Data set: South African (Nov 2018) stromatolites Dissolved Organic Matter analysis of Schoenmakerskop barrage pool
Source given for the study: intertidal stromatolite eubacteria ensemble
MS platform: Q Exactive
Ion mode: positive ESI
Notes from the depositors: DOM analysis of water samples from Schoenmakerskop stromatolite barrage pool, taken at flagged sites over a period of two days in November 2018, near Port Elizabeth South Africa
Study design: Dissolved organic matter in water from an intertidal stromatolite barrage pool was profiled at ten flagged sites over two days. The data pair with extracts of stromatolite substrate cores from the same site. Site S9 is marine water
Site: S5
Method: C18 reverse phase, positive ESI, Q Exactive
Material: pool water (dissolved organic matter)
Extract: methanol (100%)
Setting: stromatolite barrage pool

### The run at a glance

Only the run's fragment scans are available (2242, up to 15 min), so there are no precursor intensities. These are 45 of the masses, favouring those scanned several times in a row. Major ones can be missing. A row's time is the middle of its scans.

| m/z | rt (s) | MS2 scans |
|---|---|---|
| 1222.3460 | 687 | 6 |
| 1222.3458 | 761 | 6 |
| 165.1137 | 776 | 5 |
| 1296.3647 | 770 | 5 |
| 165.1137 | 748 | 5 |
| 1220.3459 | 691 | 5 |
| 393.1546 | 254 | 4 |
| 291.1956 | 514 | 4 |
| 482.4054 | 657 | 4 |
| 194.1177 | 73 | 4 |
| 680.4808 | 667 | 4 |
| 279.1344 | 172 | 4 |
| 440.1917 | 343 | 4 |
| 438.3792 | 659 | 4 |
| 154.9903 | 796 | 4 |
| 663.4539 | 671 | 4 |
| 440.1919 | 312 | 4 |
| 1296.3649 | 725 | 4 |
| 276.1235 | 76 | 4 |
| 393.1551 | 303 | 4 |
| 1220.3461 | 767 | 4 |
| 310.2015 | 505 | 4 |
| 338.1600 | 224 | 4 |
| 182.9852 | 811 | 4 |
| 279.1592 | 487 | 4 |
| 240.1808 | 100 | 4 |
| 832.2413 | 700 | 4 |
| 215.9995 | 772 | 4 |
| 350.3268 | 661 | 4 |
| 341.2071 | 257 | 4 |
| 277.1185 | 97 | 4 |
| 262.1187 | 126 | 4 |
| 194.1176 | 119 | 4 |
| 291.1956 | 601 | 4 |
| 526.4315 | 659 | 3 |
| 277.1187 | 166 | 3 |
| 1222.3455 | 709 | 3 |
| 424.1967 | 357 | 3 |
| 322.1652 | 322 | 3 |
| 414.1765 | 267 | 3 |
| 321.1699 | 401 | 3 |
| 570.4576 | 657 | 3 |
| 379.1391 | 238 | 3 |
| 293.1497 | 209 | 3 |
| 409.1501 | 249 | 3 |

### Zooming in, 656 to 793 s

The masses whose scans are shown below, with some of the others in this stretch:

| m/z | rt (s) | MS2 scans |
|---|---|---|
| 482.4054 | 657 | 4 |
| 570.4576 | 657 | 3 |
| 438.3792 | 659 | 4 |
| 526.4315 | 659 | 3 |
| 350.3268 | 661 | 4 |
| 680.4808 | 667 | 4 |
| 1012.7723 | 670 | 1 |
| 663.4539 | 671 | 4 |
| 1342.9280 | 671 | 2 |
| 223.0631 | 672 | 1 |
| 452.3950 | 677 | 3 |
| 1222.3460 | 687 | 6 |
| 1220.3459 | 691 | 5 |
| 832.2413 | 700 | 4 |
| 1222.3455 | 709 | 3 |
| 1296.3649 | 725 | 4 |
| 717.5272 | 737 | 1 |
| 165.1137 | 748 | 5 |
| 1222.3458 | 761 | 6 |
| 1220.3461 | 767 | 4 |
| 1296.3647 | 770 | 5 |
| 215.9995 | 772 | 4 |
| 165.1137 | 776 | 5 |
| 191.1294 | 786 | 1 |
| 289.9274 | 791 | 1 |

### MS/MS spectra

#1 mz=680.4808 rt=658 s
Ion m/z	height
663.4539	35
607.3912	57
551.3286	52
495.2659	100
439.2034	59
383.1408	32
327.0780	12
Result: Mass differences fit NH3 to 663.4539. Fragments: 663.4539 C42H64O4P+, 607.3912 C38H56O4P+, 551.3286 C34H48O4P+, 495.2659 C30H40O4P+, 439.2034 C26H32O4P+, 383.1408 C22H24O4P+. Likely Tris(2,4-di-tert-butylphenyl)phosphate, CC(C)(C)c1ccc(OP(=O)(Oc2ccc(C(C)(C)C)cc2C(C)(C)C)Oc2ccc(C(C)(C)C)cc2C(C)(C)C)c(C(C)(C)C)c1 (C42H63O4P, [M+NH4]+). Likely class: Organic phosphoric acids and derivatives.
Structure candidates for C42H63O4P [M+NH4]+, most likely first:
  Tris(2,4-di-tert-butylphenyl)phosphate, CC(C)(C)c1ccc(OP(=O)(Oc2ccc(C(C)(C)C)cc2C(C)(C)C)Oc2ccc(C(C)(C)C)cc2C(C)(C)C)c(C(C)(C)C)c1 (84%)
  something else (16%)

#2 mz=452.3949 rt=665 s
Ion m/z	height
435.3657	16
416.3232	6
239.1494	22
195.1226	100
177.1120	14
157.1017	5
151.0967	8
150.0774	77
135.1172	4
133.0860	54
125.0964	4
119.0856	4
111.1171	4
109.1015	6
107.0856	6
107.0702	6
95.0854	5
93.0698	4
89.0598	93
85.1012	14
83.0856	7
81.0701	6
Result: Fragment formulas: 239.1494 C10H23O6+, 195.1226 C8H19O5+, 85.1012 C6H13+. [M+NH4]+ of C24H50O6; a weak lead is CCCCCCCCCCCCCCOCCOCCOCCOCCOCCO or something close to it.
Structure candidates for C24H50O6 [M+NH4]+, most likely first:
  CCCCCCCCCCCCCCOCCOCCOCCOCCOCCO (36%)
  something else (64%)

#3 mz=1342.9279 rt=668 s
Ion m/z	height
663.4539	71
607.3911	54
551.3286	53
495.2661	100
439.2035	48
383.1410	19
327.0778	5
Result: Comes out with scan 1, and together they fit one molecule, C42H63O4P, as [M+NH4]+ there and [2M+NH4]+ here. The ion is then C84H130NO8P2+.

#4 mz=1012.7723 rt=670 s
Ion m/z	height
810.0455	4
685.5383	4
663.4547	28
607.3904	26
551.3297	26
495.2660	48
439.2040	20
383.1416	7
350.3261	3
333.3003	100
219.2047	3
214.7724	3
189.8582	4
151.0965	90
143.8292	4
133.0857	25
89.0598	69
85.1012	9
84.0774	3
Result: Fragments with one fitting formula: 151.0965 C6H15O4+, 133.0857 C6H13O3+, 89.0598 C4H9O2+, 85.1012 C6H13+. No formula scored well. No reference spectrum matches.

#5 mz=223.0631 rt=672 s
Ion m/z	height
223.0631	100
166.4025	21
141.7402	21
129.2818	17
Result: Reads as siloxane background ion. A better scan would help confirm this.

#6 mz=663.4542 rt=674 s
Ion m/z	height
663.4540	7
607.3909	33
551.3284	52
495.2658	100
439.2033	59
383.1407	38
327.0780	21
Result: This mass peaks at the same time as that of scan 1, and together they fit one molecule, C42H63O4P, as [M+NH4]+ there and [M+H]+ here. Fragment formulas: 495.2658 C30H40O4P+, 439.2033 C26H32O4P+. Putatively Tris(2,4-di-tert-butylphenyl)phosphate (C42H63O4P, [M+H]+): CC(C)(C)c1ccc(OP(=O)(Oc2ccc(C(C)(C)C)cc2C(C)(C)C)Oc2ccc(C(C)(C)C)cc2C(C)(C)C)c(C(C)(C)C)c1. Class: Organic acids and derivatives / Organic phosphoric acids and derivatives.

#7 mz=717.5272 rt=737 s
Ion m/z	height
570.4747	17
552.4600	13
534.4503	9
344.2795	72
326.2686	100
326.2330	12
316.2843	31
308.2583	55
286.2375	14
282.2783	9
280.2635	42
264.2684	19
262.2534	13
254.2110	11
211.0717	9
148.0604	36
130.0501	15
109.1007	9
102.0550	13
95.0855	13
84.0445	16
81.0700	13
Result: Fragments with one fitting formula: 148.0604 C5H10NO4+, 130.0501 C5H8NO3+, 102.0550 C4H8NO2+, 84.0445 C4H6NO+, 81.0700 C6H9+. Ranked ion formulas (unconfirmed): C38H73N2O10+ 0.10. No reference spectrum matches.

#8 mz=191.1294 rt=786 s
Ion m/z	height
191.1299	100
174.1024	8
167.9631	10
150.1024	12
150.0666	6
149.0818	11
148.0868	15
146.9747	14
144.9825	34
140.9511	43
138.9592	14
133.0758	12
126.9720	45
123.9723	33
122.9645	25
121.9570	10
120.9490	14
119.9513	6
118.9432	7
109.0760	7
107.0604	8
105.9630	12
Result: Mass differences fit NH3 to 174.1024, C3H6 to 149.0818. Best ion formula, uncertain: C10H15N4+. A better scan would help confirm this. Much of the strong signal is not assigned to this ion.

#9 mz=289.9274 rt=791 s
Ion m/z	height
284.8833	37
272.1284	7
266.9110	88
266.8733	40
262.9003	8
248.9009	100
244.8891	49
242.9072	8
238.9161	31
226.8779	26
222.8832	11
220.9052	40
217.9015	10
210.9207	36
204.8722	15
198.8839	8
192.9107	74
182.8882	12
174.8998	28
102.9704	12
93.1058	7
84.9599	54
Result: Reads as inorganic or metal-containing ion.

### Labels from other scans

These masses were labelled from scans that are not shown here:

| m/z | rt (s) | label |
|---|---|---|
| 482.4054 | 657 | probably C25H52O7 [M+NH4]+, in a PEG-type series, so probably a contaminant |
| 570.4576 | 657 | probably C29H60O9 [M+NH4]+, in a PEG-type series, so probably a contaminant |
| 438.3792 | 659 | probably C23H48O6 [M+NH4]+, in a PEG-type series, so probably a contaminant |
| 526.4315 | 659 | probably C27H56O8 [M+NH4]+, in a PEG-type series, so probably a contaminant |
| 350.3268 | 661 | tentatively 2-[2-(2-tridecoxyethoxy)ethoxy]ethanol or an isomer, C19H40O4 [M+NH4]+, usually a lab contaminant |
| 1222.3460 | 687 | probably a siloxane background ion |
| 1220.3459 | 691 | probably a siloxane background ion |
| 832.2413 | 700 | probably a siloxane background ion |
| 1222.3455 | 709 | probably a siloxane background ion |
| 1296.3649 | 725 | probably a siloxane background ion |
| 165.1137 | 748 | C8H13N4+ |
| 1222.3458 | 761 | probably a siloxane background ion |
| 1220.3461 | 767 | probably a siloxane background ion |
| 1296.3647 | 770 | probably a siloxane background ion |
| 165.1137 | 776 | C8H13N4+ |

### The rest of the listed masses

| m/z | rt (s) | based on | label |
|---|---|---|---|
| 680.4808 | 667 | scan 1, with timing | probably [M+NH4]+ of the molecule that gives 663.4539 (putatively Tris(2,4-di-tert-butylphenyl)phosphate), usually a lab contaminant |
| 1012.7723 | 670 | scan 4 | not assigned |
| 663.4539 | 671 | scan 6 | putatively Tris(2,4-di-tert-butylphenyl)phosphate, C42H63O4P [M+H]+, usually a lab contaminant |
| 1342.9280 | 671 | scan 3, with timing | probably [2M+NH4]+ of the molecule that gives 663.4539 (putatively Tris(2,4-di-tert-butylphenyl)phosphate), usually a lab contaminant |
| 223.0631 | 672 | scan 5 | probably a siloxane background ion |
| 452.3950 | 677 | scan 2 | tentatively CCCCCCCCCCCCCCOCCOCCOCCOCCOCCO or an isomer, C24H50O6 [M+NH4]+, usually a lab contaminant |
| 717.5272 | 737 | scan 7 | not assigned |
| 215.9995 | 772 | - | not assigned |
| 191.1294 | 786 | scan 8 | tentatively C10H15N4+ (the spectrum may be mixed) |
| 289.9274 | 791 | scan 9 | probably an inorganic or metal-containing ion |

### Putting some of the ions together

- At 671 s, 3 masses probably come from one molecule, putatively Tris(2,4-di-tert-butylphenyl)phosphate (C42H63O4P), usually a lab contaminant: 663.4539 [M+H]+, 680.4808 [M+NH4]+ and 1342.9280 [2M+NH4]+.